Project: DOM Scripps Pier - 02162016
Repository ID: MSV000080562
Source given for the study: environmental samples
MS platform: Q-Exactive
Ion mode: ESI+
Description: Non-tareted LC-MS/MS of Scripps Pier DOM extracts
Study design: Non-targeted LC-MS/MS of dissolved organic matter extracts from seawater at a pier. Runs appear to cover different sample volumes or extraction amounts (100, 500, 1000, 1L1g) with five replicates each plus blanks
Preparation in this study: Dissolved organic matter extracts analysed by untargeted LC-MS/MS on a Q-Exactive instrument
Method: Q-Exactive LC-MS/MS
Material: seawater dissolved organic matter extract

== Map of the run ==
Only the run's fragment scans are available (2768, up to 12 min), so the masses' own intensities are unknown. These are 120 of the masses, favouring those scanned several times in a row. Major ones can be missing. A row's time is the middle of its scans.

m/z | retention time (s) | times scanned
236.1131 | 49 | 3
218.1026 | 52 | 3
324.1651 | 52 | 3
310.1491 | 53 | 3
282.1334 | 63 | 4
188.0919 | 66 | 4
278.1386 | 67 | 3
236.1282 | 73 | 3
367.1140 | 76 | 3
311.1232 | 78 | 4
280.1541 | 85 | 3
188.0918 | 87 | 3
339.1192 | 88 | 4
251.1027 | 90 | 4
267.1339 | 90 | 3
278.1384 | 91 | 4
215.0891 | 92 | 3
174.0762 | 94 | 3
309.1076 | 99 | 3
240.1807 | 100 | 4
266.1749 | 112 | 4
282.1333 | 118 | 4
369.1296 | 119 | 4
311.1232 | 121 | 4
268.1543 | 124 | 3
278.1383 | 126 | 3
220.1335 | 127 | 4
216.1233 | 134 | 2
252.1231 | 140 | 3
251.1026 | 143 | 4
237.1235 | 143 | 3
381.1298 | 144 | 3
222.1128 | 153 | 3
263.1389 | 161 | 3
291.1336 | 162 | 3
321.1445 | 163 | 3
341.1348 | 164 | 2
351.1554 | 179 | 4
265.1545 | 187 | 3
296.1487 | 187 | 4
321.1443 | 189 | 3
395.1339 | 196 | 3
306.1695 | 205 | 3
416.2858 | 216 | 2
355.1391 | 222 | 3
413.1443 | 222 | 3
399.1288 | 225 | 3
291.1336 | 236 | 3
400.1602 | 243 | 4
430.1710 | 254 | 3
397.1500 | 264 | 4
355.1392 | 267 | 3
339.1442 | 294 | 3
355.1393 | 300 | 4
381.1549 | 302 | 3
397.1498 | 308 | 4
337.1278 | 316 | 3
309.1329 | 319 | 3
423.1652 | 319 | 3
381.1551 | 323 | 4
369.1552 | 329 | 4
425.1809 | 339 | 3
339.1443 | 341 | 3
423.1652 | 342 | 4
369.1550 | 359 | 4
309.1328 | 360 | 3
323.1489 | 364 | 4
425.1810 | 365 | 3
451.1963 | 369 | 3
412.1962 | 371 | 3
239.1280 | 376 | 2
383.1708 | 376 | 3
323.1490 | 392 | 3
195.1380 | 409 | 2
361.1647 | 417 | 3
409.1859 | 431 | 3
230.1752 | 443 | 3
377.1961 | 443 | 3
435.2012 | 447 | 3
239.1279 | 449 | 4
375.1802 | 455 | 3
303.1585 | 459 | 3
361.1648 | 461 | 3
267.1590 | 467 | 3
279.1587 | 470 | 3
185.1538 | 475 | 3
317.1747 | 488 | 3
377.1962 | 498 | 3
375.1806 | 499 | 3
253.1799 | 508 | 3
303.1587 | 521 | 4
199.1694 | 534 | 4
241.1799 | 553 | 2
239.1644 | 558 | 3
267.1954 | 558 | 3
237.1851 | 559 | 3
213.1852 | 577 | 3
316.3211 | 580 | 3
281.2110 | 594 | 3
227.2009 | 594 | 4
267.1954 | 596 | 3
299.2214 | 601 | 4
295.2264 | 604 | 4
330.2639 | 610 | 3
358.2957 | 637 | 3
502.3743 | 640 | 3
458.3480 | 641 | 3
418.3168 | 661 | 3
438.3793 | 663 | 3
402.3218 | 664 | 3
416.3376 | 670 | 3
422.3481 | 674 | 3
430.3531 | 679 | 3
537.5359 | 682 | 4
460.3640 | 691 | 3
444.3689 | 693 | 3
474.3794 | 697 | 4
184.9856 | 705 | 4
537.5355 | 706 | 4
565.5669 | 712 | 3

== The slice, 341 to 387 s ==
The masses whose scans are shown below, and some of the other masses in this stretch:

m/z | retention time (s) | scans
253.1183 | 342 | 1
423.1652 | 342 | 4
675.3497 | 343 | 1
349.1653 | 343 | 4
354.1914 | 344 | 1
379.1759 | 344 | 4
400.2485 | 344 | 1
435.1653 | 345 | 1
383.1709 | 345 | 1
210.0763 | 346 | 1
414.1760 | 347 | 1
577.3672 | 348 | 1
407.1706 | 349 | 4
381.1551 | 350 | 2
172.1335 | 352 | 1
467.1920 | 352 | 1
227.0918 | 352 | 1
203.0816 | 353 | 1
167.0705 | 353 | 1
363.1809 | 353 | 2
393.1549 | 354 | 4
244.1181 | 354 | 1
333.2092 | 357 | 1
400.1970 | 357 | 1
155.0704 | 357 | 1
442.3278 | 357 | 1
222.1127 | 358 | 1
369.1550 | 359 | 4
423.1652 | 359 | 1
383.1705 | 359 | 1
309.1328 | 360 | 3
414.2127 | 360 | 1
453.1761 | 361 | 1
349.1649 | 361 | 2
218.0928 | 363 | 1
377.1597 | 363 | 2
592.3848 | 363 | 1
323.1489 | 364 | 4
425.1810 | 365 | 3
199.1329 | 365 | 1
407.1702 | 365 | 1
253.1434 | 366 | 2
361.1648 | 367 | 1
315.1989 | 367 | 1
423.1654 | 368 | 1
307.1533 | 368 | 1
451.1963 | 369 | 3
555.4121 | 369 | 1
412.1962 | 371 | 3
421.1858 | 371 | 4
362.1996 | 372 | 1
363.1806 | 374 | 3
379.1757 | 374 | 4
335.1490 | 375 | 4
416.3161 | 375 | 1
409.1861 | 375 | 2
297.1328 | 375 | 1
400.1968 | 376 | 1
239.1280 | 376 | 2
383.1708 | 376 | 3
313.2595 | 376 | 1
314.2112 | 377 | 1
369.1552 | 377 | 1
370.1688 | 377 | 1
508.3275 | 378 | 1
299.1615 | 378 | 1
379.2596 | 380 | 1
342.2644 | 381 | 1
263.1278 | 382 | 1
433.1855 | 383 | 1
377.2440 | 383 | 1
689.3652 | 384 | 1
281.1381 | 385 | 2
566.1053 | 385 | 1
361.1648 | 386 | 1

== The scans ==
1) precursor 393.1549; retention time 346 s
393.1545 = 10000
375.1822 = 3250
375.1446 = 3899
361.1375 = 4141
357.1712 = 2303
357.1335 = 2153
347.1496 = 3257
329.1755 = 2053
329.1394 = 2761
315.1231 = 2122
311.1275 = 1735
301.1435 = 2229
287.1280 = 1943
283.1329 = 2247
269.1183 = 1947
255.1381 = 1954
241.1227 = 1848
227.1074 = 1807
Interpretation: Likely formula C20H24O8 ([M+H]+, ion C20H25O8+).
Chance of each structure for C20H24O8 [M+H]+: CC1=CC(=O)C(O)C2(C)C1CC1OC(=O)C(C)C(CC(=O)O)C13COC(=O)C23 (0.15) | CC1C(=O)OC2CC34C5CC(C(C)(C)C)C36CC(=O)OC6OC4(C(=O)O5)C21O (0.11) | CC1C(=O)OC2C1C13OC4OC(=O)CC45C(C(C)(C)C)CC(OC1=O)C35C2O (0.05) | none of these (0.69)
Peak formulas, by exact mass: 227.1074 C15H15O2+ | 241.1227 C16H17O2+ | 255.1381 C17H19O2+ | 269.1183 C17H17O3+ | 283.1329 C18H19O3+ | 287.1280 C17H19O4+ | 301.1435 C18H21O4+ loss of C2H4O4 | 311.1275 C19H19O4+ | 315.1231 C18H19O5+ loss of C2H6O3 | 329.1394 C19H21O5+ loss of CH2O2 + H2O | 347.1496 C19H23O6+ loss of CH2O2 | 357.1335 C20H21O6+ loss of 2 H2O | 375.1446 C20H23O7+ loss of H2O | 393.1545 C20H25O8+ (precursor)

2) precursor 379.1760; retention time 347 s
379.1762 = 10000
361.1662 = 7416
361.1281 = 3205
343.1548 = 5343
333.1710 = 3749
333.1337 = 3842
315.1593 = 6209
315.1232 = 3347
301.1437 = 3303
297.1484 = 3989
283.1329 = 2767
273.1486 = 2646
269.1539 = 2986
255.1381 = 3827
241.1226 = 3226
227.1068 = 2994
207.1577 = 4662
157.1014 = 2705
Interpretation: Likely formula C20H26O7 ([M+H]+, ion C20H27O7+).
Peak formulas, by exact mass: 157.1014 C12H13+ | 227.1068 C15H15O2+ | 241.1226 C16H17O2+ | 255.1381 C17H19O2+ | 269.1539 C18H21O2+ | 273.1486 C17H21O3+ | 283.1329 C18H19O3+ | 297.1484 C19H21O3+ | 301.1437 C18H21O4+ loss of C2H6O3 | 315.1232 C18H19O5+ | 315.1593 C19H23O4+ loss of CH2O2 + H2O | 333.1337 C18H21O6+ loss of C2H6O | 333.1710 C19H25O5+ loss of CH2O2 | 343.1548 C20H23O5+ loss of 2 H2O | 361.1662 C20H25O6+ loss of H2O | 379.1762 C20H27O7+ (precursor)

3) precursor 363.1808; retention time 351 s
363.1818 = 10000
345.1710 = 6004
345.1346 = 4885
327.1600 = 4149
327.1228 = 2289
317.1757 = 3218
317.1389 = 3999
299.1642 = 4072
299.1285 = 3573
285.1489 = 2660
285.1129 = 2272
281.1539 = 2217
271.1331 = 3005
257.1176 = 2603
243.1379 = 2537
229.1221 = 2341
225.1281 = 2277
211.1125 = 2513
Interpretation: Likely formula C20H26O6 ([M+H]+, ion C20H27O6+).
Peak formulas, by exact mass: 211.1125 C15H15O+ | 225.1281 C16H17O+ | 229.1221 C15H17O2+ | 243.1379 C16H19O2+ | 257.1176 C16H17O3+ | 271.1331 C17H19O3+ loss of C3H8O3 | 281.1539 C19H21O2+ | 285.1129 C17H17O4+ | 285.1489 C18H21O3+ loss of C2H6O3 | 299.1285 C18H19O4+ | 299.1642 C19H23O3+ loss of CH2O2 + H2O | 317.1389 C18H21O5+ loss of C2H6O | 317.1757 C19H25O4+ loss of CH2O2 | 327.1600 C20H23O4+ loss of 2 H2O | 345.1710 C20H25O5+ loss of H2O | 363.1818 C20H27O6+ (precursor)

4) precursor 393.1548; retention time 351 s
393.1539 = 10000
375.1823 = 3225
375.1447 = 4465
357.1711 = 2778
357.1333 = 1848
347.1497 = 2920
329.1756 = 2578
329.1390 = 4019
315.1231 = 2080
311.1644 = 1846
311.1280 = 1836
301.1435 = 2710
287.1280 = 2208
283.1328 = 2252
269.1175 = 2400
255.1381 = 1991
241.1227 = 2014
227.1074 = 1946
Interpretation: Likely formula C20H24O8 ([M+H]+, ion C20H25O8+).
Peak formulas, by exact mass: 227.1074 C15H15O2+ | 241.1227 C16H17O2+ | 255.1381 C17H19O2+ | 269.1175 C17H17O3+ | 283.1328 C18H19O3+ | 287.1280 C17H19O4+ | 301.1435 C18H21O4+ loss of C2H4O4 | 311.1280 C19H19O4+ | 315.1231 C18H19O5+ loss of C2H6O3 | 329.1390 C19H21O5+ loss of CH2O2 + H2O | 347.1497 C19H23O6+ loss of CH2O2 | 357.1333 C20H21O6+ loss of 2 H2O | 375.1447 C20H23O7+ loss of H2O | 393.1539 C20H25O8+ (precursor)

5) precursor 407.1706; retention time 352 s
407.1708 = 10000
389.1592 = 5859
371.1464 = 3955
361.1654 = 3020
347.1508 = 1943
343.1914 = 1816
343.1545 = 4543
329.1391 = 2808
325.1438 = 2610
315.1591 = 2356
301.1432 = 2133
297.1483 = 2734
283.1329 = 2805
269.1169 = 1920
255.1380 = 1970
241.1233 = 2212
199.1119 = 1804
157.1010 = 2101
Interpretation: Likely formula C21H26O8 ([M+H]+, ion C21H27O8+).
Peak formulas, by exact mass: 157.1010 C12H13+ | 199.1119 C14H15O+ | 241.1233 C16H17O2+ | 255.1380 C17H19O2+ | 269.1169 C17H17O3+ | 283.1329 C18H19O3+ | 297.1483 C19H21O3+ | 301.1432 C18H21O4+ | 315.1591 C19H23O4+ loss of C2H4O4 | 325.1438 C20H21O4+ | 329.1391 C19H21O5+ loss of C2H6O3 | 343.1545 C20H23O5+ loss of CH2O2 + H2O | 361.1654 C20H25O6+ loss of CH2O2 | 389.1592 C21H25O7+ loss of H2O | 407.1708 C21H27O8+ (precursor)

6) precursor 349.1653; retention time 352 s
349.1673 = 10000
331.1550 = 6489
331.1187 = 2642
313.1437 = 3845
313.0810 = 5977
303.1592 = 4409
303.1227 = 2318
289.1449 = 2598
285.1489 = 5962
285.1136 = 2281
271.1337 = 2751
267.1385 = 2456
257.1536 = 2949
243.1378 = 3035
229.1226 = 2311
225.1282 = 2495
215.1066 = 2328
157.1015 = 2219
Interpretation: Precursor loses H2O to 331.1550, 2 H2O to 313.1437, CH2O2 to 303.1592, CH2O2 + H2O to 285.1489. Small ions: 157.1015 C12H13+. No formula scored well. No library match.

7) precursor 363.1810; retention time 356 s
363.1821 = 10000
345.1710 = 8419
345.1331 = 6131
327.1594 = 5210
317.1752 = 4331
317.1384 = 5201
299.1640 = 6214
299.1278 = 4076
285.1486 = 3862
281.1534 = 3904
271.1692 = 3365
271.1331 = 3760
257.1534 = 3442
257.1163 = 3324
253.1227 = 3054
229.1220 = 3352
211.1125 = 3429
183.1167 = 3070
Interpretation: Likely formula C20H26O6 ([M+H]+, ion C20H27O6+).
Peak formulas, by exact mass: 183.1167 C14H15+ | 211.1125 C15H15O+ | 229.1220 C15H17O2+ | 253.1227 C17H17O2+ | 257.1534 C17H21O2+ | 271.1331 C17H19O3+ loss of C3H8O3 | 271.1692 C18H23O2+ loss of C2H4O4 | 281.1534 C19H21O2+ | 285.1486 C18H21O3+ loss of C2H6O3 | 299.1278 C18H19O4+ | 299.1640 C19H23O3+ loss of CH2O2 + H2O | 317.1384 C18H21O5+ loss of C2H6O | 317.1752 C19H25O4+ loss of CH2O2 | 327.1594 C20H23O4+ loss of 2 H2O | 345.1710 C20H25O5+ loss of H2O | 363.1821 C20H27O6+ (precursor)

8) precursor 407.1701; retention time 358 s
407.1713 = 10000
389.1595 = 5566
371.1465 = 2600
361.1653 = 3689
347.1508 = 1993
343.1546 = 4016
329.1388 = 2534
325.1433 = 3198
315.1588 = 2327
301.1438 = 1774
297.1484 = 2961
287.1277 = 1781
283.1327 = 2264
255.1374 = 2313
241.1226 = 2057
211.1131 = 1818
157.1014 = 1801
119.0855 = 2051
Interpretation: Likely formula C21H26O8 ([M+H]+, ion C21H27O8+).
Peak formulas, by exact mass: 119.0855 C9H11+ | 157.1014 C12H13+ | 241.1226 C16H17O2+ | 255.1374 C17H19O2+ | 283.1327 C18H19O3+ | 287.1277 C17H19O4+ | 297.1484 C19H21O3+ | 301.1438 C18H21O4+ | 315.1588 C19H23O4+ loss of C2H4O4 | 325.1433 C20H21O4+ | 329.1388 C19H21O5+ loss of C2H6O3 | 343.1546 C20H23O5+ loss of CH2O2 + H2O | 361.1653 C20H25O6+ loss of CH2O2 | 389.1595 C21H25O7+ loss of H2O | 407.1713 C21H27O8+ (precursor)

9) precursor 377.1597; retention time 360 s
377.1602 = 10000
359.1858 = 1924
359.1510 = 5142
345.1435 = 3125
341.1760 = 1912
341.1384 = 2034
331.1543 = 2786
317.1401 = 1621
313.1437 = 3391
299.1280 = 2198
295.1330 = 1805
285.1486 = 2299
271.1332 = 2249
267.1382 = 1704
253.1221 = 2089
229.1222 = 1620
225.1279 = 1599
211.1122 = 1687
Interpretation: Ion formula C20H25O7+; adduct and structure open.
Peak formulas, by exact mass: 211.1122 C15H15O+ | 225.1279 C16H17O+ | 229.1222 C15H17O2+ | 253.1221 C17H17O2+ | 267.1382 C18H19O2+ | 271.1332 C17H19O3+ | 285.1486 C18H21O3+ loss of C2H4O4 | 295.1330 C19H19O3+ | 299.1280 C18H19O4+ loss of C2H6O3 | 313.1437 C19H21O4+ loss of CH2O2 + H2O | 331.1543 C19H23O5+ loss of CH2O2 | 341.1384 C20H21O5+ loss of 2 H2O | 377.1602 C20H25O7+ (precursor)

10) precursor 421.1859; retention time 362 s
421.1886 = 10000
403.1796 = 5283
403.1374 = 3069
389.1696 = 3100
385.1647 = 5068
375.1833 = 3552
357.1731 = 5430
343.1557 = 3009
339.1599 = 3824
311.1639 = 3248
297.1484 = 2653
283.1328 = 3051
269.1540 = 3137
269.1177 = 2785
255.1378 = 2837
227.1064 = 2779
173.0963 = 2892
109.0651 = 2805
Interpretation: Likely formula C22H28O8 ([M+H]+, ion C22H29O8+).
Peak formulas, by exact mass: 109.0651 C7H9O+ | 173.0963 C12H13O+ | 227.1064 C15H15O2+ | 255.1378 C17H19O2+ | 269.1177 C17H17O3+ | 269.1540 C18H21O2+ | 283.1328 C18H19O3+ | 297.1484 C19H21O3+ | 311.1639 C20H23O3+ | 339.1599 C21H23O4+ | 343.1557 C20H23O5+ loss of C2H6O3 | 385.1647 C22H25O6+ loss of 2 H2O | 421.1886 C22H29O8+ (precursor)

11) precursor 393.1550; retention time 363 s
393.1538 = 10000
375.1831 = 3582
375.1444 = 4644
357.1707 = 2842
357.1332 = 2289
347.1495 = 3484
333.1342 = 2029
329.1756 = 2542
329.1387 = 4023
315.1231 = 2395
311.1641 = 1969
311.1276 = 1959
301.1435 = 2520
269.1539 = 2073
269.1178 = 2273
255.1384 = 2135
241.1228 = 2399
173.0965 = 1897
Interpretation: Likely formula C20H24O8 ([M+H]+, ion C20H25O8+).
Peak formulas, by exact mass: 173.0965 C12H13O+ | 241.1228 C16H17O2+ | 255.1384 C17H19O2+ | 269.1178 C17H17O3+ | 269.1539 C18H21O2+ | 301.1435 C18H21O4+ loss of C2H4O4 | 311.1276 C19H19O4+ | 315.1231 C18H19O5+ loss of C2H6O3 | 329.1387 C19H21O5+ loss of CH2O2 + H2O | 333.1342 C18H21O6+ loss of C2H4O2 | 347.1495 C19H23O6+ loss of CH2O2 | 357.1332 C20H21O6+ loss of 2 H2O | 375.1444 C20H23O7+ loss of H2O | 393.1538 C20H25O8+ (precursor)

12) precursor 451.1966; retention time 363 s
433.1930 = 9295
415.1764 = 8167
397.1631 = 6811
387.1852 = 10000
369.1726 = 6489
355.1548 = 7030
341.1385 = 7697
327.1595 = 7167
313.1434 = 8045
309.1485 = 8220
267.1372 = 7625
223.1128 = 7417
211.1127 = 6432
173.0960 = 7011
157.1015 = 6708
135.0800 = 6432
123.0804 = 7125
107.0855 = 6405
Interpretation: Ion formula C23H31O9+; adduct and structure open.
Peak formulas, by exact mass: 107.0855 C8H11+ | 123.0804 C8H11O+ | 135.0800 C9H11O+ | 157.1015 C12H13+ | 173.0960 C12H13O+ | 211.1127 C15H15O+ | 223.1128 C16H15O+ | 309.1485 C20H21O3+ | 313.1434 C19H21O4+ | 327.1595 C20H23O4+ | 341.1385 C20H21O5+ | 355.1548 C21H23O5+ | 415.1764 C23H27O7+ loss of 2 H2O

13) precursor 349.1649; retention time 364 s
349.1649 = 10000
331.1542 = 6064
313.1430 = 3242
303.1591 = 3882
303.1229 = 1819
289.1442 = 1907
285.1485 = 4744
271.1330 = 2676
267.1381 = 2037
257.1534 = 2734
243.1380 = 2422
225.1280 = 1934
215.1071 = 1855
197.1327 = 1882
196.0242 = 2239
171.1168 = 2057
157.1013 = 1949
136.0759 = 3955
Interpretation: Likely formula C19H24O6 ([M+H]+, ion C19H25O6+).
Peak formulas, by exact mass: 157.1013 C12H13+ | 171.1168 C13H15+ | 197.1327 C15H17+ | 215.1071 C14H15O2+ | 225.1280 C16H17O+ | 243.1380 C16H19O2+ | 257.1534 C17H21O2+ loss of C2H4O4 | 267.1381 C18H19O2+ | 271.1330 C17H19O3+ loss of C2H6O3 | 285.1485 C18H21O3+ loss of CH2O2 + H2O | 289.1442 C17H21O4+ loss of C2H4O2 | 303.1229 C17H19O5+ loss of C2H6O | 303.1591 C18H23O4+ loss of CH2O2 | 313.1430 C19H21O4+ loss of 2 H2O | 331.1542 C19H23O5+ loss of H2O | 349.1649 C19H25O6+ (precursor)

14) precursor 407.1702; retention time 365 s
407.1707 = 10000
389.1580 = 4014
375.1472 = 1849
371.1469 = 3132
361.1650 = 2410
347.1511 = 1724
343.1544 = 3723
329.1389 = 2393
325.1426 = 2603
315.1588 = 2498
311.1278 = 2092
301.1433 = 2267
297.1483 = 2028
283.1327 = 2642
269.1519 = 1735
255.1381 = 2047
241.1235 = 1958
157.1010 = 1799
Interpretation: Likely formula C21H26O8 ([M+H]+, ion C21H27O8+).
Peak formulas, by exact mass: 157.1010 C12H13+ | 241.1235 C16H17O2+ | 255.1381 C17H19O2+ | 283.1327 C18H19O3+ | 297.1483 C19H21O3+ | 301.1433 C18H21O4+ | 311.1278 C19H19O4+ | 315.1588 C19H23O4+ loss of C2H4O4 | 325.1426 C20H21O4+ | 329.1389 C19H21O5+ loss of C2H6O3 | 343.1544 C20H23O5+ loss of CH2O2 + H2O | 361.1650 C20H25O6+ loss of CH2O2 | 407.1707 C21H27O8+ (precursor)

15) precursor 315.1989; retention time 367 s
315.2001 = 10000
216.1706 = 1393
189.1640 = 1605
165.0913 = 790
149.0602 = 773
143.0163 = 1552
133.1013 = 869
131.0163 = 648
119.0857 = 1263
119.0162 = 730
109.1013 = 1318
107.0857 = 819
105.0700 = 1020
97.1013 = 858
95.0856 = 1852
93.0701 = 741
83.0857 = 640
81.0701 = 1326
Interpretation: Ranked ion formulas (unconfirmed): C17H31O3S+ 0.65. If C17H31O3S+: peaks explained: 189.1640 C14H21+, 165.0913 C10H13O2+, 149.0602 C9H9O2+, 143.0163 C6H7O2S+, 133.1013 C10H13+, 131.0163 C5H7O2S+, 119.0857 C9H11+, 119.0162 C4H7O2S+, 109.1013 C8H13+, 107.0857 C8H11+, 105.0700 C8H9+, 97.1013 C7H13+, 95.0856 C7H11+, 93.0701 C7H9+, 83.0857 C6H11+, 81.0701 C6H9+. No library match.

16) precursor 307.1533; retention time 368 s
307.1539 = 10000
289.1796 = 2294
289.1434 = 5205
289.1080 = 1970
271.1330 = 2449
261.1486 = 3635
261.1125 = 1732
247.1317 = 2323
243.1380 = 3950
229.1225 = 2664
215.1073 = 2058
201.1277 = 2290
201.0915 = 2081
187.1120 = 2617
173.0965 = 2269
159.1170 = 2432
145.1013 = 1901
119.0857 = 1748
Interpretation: Likely formula C17H22O5 ([M+H]+, ion C17H23O5+).
Peak formulas, by exact mass: 119.0857 C9H11+ | 145.1013 C11H13+ | 159.1170 C12H15+ | 173.0965 C12H13O+ | 187.1120 C13H15O+ | 201.0915 C13H13O2+ | 201.1277 C14H17O+ | 215.1073 C14H15O2+ loss of C3H8O3 | 229.1225 C15H17O2+ loss of C2H6O3 | 243.1380 C16H19O2+ loss of CH2O2 + H2O | 261.1125 C15H17O4+ loss of C2H6O | 261.1486 C16H21O3+ loss of CH2O2 | 271.1330 C17H19O3+ loss of 2 H2O | 289.1434 C17H21O4+ loss of H2O | 307.1539 C17H23O5+ (precursor)

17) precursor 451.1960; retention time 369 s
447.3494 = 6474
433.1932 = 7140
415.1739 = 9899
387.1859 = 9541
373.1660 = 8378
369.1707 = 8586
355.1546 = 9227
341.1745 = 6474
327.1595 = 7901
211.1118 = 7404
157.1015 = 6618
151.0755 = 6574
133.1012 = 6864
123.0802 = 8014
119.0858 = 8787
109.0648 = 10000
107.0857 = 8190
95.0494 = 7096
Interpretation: Best ion formula, uncertain: C23H31O9+.
Peak formulas, by exact mass: 95.0494 C6H7O+ | 107.0857 C8H11+ | 109.0648 C7H9O+ | 119.0858 C9H11+ | 123.0802 C8H11O+ | 133.1012 C10H13+ | 151.0755 C9H11O2+ | 157.1015 C12H13+ | 211.1118 C15H15O+ | 327.1595 C20H23O4+ | 341.1745 C21H25O4+ | 355.1546 C21H23O5+ | 369.1707 C22H25O5+ | 373.1660 C21H25O6+ loss of C2H6O3

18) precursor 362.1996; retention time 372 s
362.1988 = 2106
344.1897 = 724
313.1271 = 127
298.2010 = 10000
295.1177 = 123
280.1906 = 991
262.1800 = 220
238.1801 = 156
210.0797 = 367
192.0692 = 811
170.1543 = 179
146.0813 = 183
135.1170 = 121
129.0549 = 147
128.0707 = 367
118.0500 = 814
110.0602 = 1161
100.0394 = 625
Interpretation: Likely formula C17H31NO5S ([M+H]+, ion C17H32NO5S+). Another ion of the same compound would help confirm this.
Peak formulas, by exact mass: 100.0394 C4H6NO2+ | 110.0602 C6H8NO+ | 118.0500 C4H8NO3+ | 192.0692 C7H14NO3S+ | 280.1906 C16H26NO3+ | 298.2010 C16H28NO4+ loss of CH4OS | 344.1897 C17H30NO4S+ loss of H2O | 362.1988 C17H32NO5S+ (precursor)

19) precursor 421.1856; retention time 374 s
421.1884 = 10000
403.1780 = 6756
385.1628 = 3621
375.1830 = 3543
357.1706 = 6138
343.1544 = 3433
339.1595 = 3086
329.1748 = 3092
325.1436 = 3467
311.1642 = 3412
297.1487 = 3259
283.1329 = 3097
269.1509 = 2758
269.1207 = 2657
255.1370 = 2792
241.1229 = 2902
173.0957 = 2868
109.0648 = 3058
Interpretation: Likely formula C22H28O8 ([M+H]+, ion C22H29O8+).
Peak formulas, by exact mass: 109.0648 C7H9O+ | 173.0957 C12H13O+ | 241.1229 C16H17O2+ | 283.1329 C18H19O3+ | 297.1487 C19H21O3+ | 311.1642 C20H23O3+ | 325.1436 C20H21O4+ | 329.1748 C20H25O4+ loss of C2H4O4 | 339.1595 C21H23O4+ | 343.1544 C20H23O5+ loss of C2H6O3 | 357.1706 C21H25O5+ loss of CH2O2 + H2O | 421.1884 C22H29O8+ (precursor)

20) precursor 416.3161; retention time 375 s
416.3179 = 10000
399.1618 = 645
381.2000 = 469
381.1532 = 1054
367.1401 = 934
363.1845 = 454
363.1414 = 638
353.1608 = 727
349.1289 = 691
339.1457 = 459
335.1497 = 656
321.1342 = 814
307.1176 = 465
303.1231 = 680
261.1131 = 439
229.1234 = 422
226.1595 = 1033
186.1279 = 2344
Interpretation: Best ion formula, uncertain: C26H42NO3+.

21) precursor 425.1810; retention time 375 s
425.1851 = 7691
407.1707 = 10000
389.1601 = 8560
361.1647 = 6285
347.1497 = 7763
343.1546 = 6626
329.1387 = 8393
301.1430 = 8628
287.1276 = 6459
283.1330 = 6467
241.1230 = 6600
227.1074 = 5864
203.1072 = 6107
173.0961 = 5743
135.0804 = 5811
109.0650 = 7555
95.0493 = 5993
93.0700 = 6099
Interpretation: Likely formula C21H28O9 ([M+H]+, ion C21H29O9+).
Peak formulas, by exact mass: 93.0700 C7H9+ | 95.0493 C6H7O+ | 109.0650 C7H9O+ | 135.0804 C9H11O+ | 173.0961 C12H13O+ | 203.1072 C13H15O2+ | 227.1074 C15H15O2+ | 241.1230 C16H17O2+ | 283.1330 C18H19O3+ | 287.1276 C17H19O4+ | 301.1430 C18H21O4+ | 329.1387 C19H21O5+ | 343.1546 C20H23O5+ | 347.1497 C19H23O6+ loss of C2H6O3 | 361.1647 C20H25O6+ loss of CH2O2 + H2O | 389.1601 C21H25O7+ loss of 2 H2O | 407.1707 C21H27O8+ loss of H2O | 425.1851 C21H29O9+ (precursor)

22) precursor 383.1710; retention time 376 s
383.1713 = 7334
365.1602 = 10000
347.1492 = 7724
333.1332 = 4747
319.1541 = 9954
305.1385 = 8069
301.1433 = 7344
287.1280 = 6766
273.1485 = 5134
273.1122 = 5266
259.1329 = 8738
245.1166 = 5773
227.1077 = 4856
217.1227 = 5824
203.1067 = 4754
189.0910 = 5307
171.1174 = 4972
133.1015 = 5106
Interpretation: Likely formula C19H26O8 ([M+H]+, ion C19H27O8+).
Peak formulas, by exact mass: 133.1015 C10H13+ | 171.1174 C13H15+ | 189.0910 C12H13O2+ | 203.1067 C13H15O2+ | 217.1227 C14H17O2+ | 245.1166 C15H17O3+ | 259.1329 C16H19O3+ | 273.1122 C16H17O4+ | 273.1485 C17H21O3+ | 287.1280 C17H19O4+ | 301.1433 C18H21O4+ | 305.1385 C17H21O5+ loss of C2H6O3 | 319.1541 C18H23O5+ loss of CH2O2 + H2O | 333.1332 C18H21O6+ | 347.1492 C19H23O6+ loss of 2 H2O | 365.1602 C19H25O7+ loss of H2O | 383.1713 C19H27O8+ (precursor)

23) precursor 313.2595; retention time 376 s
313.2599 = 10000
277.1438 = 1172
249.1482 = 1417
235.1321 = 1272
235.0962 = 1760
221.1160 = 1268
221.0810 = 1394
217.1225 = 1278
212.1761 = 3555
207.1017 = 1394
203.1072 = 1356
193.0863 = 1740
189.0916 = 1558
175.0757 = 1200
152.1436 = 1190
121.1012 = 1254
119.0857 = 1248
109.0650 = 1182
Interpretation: Small ions: 152.1436 C10H18N+, 121.1012 C9H13+, 109.0650 C7H9O+. No formula scored well. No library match.

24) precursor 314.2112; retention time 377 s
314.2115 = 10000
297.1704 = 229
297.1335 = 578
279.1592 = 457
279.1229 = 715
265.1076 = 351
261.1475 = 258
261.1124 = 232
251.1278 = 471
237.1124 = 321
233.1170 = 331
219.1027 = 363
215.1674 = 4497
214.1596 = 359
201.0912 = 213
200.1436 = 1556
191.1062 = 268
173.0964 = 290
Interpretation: Likely formula C20H27NO2 ([M+H]+, ion C20H28NO2+).
Peak formulas, by exact mass: 173.0964 C12H13O+ | 191.1062 C12H15O2+ | 200.1436 C14H18N+ | 201.0912 C13H13O2+ | 214.1596 C15H20N+ | 215.1674 C15H21N+• | 314.2115 C20H28NO2+ (precursor)

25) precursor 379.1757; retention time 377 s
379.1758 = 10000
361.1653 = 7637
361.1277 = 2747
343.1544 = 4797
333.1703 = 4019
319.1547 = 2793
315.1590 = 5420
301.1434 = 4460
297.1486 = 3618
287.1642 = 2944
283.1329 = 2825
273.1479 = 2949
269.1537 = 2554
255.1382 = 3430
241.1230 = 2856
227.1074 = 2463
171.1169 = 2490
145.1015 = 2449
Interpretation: Ion formula C20H27O7+; adduct and structure open.
Peak formulas, by exact mass: 145.1015 C11H13+ | 171.1169 C13H15+ | 227.1074 C15H15O2+ | 241.1230 C16H17O2+ | 255.1382 C17H19O2+ | 269.1537 C18H21O2+ | 273.1479 C17H21O3+ | 283.1329 C18H19O3+ | 287.1642 C18H23O3+ loss of C2H4O4 | 297.1486 C19H21O3+ | 301.1434 C18H21O4+ loss of C2H6O3 | 315.1590 C19H23O4+ loss of CH2O2 + H2O | 319.1547 C18H23O5+ loss of C2H4O2 | 333.1703 C19H25O5+ loss of CH2O2 | 343.1544 C20H23O5+ loss of 2 H2O | 361.1653 C20H25O6+ loss of H2O | 379.1758 C20H27O7+ (precursor)

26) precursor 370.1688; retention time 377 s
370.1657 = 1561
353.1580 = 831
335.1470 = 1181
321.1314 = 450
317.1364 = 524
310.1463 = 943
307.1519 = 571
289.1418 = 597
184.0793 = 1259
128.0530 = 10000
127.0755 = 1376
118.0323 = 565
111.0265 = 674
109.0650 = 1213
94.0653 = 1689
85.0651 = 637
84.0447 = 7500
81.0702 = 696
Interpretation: Likely formula C18H27NO5S ([M+H]+, ion C18H28NO5S+).
Peak formulas, by exact mass: 81.0702 C6H9+ | 84.0447 C4H6NO+ | 85.0651 C5H9O+ | 94.0653 C6H8N+ | 109.0650 C7H9O+ | 111.0265 C6H7S+ | 118.0323 C4H8NOS+ | 127.0755 C7H11O2+ | 128.0530 C6H10NS+ | 184.0793 C9H14NOS+ | 370.1657 C18H28NO5S+ (precursor)

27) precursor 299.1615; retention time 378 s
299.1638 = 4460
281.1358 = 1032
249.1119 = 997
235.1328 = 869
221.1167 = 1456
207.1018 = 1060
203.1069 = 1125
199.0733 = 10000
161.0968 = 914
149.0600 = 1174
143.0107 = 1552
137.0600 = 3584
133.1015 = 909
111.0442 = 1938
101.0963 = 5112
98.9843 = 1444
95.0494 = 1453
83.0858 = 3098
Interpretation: [M+H]+ of C12H27O6P; probably Bis(2-butoxyethyl) hydrogen phosphate, CCCCOCCOP(=O)(O)OCCOCCCC or a near isomer.
Chance of each structure for C12H27O6P [M+H]+: Bis(2-butoxyethyl) hydrogen phosphate, CCCCOCCOP(=O)(O)OCCOCCCC (0.43) | none of these (0.57)
Peak formulas, by exact mass: 83.0858 C6H11+ | 95.0494 C6H7O+ | 98.9843 H4O4P+ | 101.0963 C6H13O+ | 111.0442 C6H7O2+ | 133.1015 C10H13+ | 137.0600 C8H9O2+ | 143.0107 C2H8O5P+ | 149.0600 C9H9O2+ | 161.0968 C11H13O+ | 199.0733 C6H16O5P+ | 299.1638 C12H28O6P+ (precursor)

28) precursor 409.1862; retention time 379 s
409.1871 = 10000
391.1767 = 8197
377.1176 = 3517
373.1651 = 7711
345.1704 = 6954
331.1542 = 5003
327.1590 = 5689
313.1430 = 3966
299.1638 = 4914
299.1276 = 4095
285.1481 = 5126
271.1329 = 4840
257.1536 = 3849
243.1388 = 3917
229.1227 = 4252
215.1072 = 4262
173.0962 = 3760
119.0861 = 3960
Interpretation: Likely formula C21H28O8 ([M+H]+, ion C21H29O8+).
Chance of each structure for C21H28O8 [M+H]+: COC1=CC(=O)C2CC3OC(=O)CC4C(C)(O)C(OC)C(O)C(C2(C)C1=O)C34C (0.07) | COC1=C(C)C2(O)CC(=O)OC3CC4C(C)C(O)C(O)C(=O)C4(C)C(C1=O)C32C (in silico) (0.07) | none of these (0.86)
Peak formulas, by exact mass: 119.0861 C9H11+ | 173.0962 C12H13O+ | 215.1072 C14H15O2+ | 229.1227 C15H17O2+ | 243.1388 C16H19O2+ | 257.1536 C17H21O2+ | 271.1329 C17H19O3+ | 285.1481 C18H21O3+ | 299.1276 C18H19O4+ | 299.1638 C19H23O3+ | 313.1430 C19H21O4+ | 327.1590 C20H23O4+ | 331.1542 C19H23O5+ loss of C2H6O3 | 345.1704 C20H25O5+ loss of CH2O2 + H2O | 373.1651 C21H25O6+ loss of 2 H2O | 391.1767 C21H27O7+ loss of H2O | 409.1871 C21H29O8+ (precursor)

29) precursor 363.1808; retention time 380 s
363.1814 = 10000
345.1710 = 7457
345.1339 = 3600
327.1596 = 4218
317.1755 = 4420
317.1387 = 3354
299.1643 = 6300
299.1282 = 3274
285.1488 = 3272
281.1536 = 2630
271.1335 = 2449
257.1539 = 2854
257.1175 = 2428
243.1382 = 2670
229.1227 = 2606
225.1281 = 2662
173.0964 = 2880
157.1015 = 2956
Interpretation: Ion formula C20H27O6+; adduct and structure open.
Peak formulas, by exact mass: 157.1015 C12H13+ | 173.0964 C12H13O+ | 225.1281 C16H17O+ | 229.1227 C15H17O2+ | 243.1382 C16H19O2+ | 257.1175 C16H17O3+ | 257.1539 C17H21O2+ | 271.1335 C17H19O3+ loss of C3H8O3 | 281.1536 C19H21O2+ | 285.1488 C18H21O3+ loss of C2H6O3 | 299.1282 C18H19O4+ | 299.1643 C19H23O3+ loss of CH2O2 + H2O | 317.1387 C18H21O5+ loss of C2H6O | 317.1755 C19H25O4+ loss of CH2O2 | 327.1596 C20H23O4+ loss of 2 H2O | 345.1710 C20H25O5+ loss of H2O | 363.1814 C20H27O6+ (precursor)

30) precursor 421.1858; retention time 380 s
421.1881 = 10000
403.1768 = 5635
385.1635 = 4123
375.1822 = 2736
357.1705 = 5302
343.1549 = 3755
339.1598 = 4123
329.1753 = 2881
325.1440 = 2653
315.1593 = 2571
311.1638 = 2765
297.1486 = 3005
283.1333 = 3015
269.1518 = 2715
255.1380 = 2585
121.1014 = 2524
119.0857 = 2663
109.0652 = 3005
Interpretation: Likely formula C22H28O8 ([M+H]+, ion C22H29O8+).
Peak formulas, by exact mass: 109.0652 C7H9O+ | 119.0857 C9H11+ | 121.1014 C9H13+ | 255.1380 C17H19O2+ | 283.1333 C18H19O3+ | 297.1486 C19H21O3+ | 311.1638 C20H23O3+ | 315.1593 C19H23O4+ | 325.1440 C20H21O4+ | 329.1753 C20H25O4+ loss of C2H4O4 | 339.1598 C21H23O4+ | 343.1549 C20H23O5+ loss of C2H6O3 | 357.1705 C21H25O5+ loss of CH2O2 + H2O | 403.1768 C22H27O7+ loss of H2O | 421.1881 C22H29O8+ (precursor)

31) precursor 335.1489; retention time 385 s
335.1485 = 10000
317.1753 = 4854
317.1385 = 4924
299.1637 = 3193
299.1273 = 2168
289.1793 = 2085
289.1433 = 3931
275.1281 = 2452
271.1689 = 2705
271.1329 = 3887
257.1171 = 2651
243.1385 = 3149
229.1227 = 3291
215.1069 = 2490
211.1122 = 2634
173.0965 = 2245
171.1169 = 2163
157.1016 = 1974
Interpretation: Likely formula C18H22O6 ([M+H]+, ion C18H23O6+).
Peak formulas, by exact mass: 157.1016 C12H13+ | 171.1169 C13H15+ | 173.0965 C12H13O+ | 211.1122 C15H15O+ | 215.1069 C14H15O2+ | 229.1227 C15H17O2+ | 243.1385 C16H19O2+ loss of C2H4O4 | 257.1171 C16H17O3+ loss of C2H6O3 | 271.1329 C17H19O3+ loss of CH2O2 + H2O | 275.1281 C16H19O4+ loss of C2H4O2 | 289.1433 C17H21O4+ loss of CH2O2 | 299.1273 C18H19O4+ loss of 2 H2O | 317.1385 C18H21O5+ loss of H2O | 335.1485 C18H23O6+ (precursor)

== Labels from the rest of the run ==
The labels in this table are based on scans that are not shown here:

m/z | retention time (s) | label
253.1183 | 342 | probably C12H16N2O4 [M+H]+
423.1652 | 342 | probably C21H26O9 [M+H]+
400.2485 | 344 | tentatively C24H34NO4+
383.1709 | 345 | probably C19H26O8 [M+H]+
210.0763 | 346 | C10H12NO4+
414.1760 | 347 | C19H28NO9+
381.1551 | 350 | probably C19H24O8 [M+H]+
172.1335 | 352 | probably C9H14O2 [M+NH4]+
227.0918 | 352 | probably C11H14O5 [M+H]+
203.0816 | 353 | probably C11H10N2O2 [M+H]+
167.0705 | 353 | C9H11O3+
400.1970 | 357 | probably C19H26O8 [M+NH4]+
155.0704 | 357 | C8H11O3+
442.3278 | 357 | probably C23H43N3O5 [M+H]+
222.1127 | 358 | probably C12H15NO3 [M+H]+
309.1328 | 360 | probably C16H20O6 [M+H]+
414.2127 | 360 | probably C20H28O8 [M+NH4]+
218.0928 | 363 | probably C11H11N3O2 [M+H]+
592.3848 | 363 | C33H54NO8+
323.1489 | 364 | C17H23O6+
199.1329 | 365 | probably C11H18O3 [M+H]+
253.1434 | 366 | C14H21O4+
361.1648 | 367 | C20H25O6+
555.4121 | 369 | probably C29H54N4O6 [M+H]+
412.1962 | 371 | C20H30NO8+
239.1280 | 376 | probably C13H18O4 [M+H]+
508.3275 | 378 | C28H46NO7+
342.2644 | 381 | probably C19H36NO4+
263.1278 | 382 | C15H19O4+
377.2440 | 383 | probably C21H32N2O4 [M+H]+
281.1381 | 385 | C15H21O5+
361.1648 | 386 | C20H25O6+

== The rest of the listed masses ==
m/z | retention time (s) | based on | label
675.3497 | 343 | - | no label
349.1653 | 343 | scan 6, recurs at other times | no label (perhaps background, or a peak's tail)
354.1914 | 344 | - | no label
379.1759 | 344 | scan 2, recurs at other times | probably C20H26O7 [M+H]+ (perhaps background, or a peak's tail)
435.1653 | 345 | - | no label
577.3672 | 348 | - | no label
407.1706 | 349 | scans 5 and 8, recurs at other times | probably C21H26O8 [M+H]+ (perhaps background, or a peak's tail)
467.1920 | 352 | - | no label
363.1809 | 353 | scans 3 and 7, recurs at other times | probably C20H26O6 [M+H]+ (perhaps background, or a peak's tail)
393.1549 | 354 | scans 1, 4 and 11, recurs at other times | probably C20H24O8 [M+H]+ (perhaps background, or a peak's tail)
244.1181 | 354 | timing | probably [M+NH4]+ of the molecule that gives 227.0918 (C11H14O5)
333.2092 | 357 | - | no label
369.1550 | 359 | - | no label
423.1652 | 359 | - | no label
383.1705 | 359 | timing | probably [M+H]+ of the molecule that gives 400.1970 (C19H26O8)
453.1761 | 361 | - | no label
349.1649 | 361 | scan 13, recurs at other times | probably C19H24O6 [M+H]+ (perhaps background, or a peak's tail)
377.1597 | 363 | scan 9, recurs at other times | C20H25O7+ (perhaps background, or a peak's tail)
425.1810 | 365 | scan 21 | probably C21H28O9 [M+H]+
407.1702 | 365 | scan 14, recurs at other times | probably C21H26O8 [M+H]+ (perhaps background, or a peak's tail)
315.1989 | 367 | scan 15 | no label
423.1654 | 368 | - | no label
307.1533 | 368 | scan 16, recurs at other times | probably C17H22O5 [M+H]+ (perhaps background, or a peak's tail)
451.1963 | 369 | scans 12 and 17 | C23H31O9+
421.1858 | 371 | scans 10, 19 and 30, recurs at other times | probably C22H28O8 [M+H]+ (perhaps background, or a peak's tail)
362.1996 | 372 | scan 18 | probably C17H31NO5S [M+H]+
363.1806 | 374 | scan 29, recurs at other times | C20H27O6+ (perhaps background, or a peak's tail)
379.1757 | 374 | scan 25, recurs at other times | C20H27O7+ (perhaps background, or a peak's tail)
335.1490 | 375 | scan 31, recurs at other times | probably C18H22O6 [M+H]+ (perhaps background, or a peak's tail)
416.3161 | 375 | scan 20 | tentatively C26H42NO3+
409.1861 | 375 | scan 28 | probably C21H28O8 [M+H]+
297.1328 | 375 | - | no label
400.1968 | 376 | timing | probably [M+NH4]+ of the molecule that gives 383.1708 (C19H26O8)
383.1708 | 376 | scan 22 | probably C19H26O8 [M+H]+
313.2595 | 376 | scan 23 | no label
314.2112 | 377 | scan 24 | probably C20H27NO2 [M+H]+
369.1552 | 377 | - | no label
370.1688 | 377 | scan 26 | probably C18H27NO5S [M+H]+
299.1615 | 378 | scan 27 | likely Bis(2-butoxyethyl) hydrogen phosphate or an isomer, C12H27O6P [M+H]+, usually a lab contaminant
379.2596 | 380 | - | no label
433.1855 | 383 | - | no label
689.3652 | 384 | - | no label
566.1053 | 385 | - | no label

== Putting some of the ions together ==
- At 352 s, 2 masses probably come from one molecule, C11H14O5: 227.0918 [M+H]+ and 244.1181 [M+NH4]+.
- At 357 s, 2 masses probably come from one molecule, C19H26O8: 400.1970 [M+NH4]+ and 383.1705 [M+H]+.
- At 376 s, 2 masses probably come from one molecule, C19H26O8: 383.1708 [M+H]+ and 400.1968 [M+NH4]+.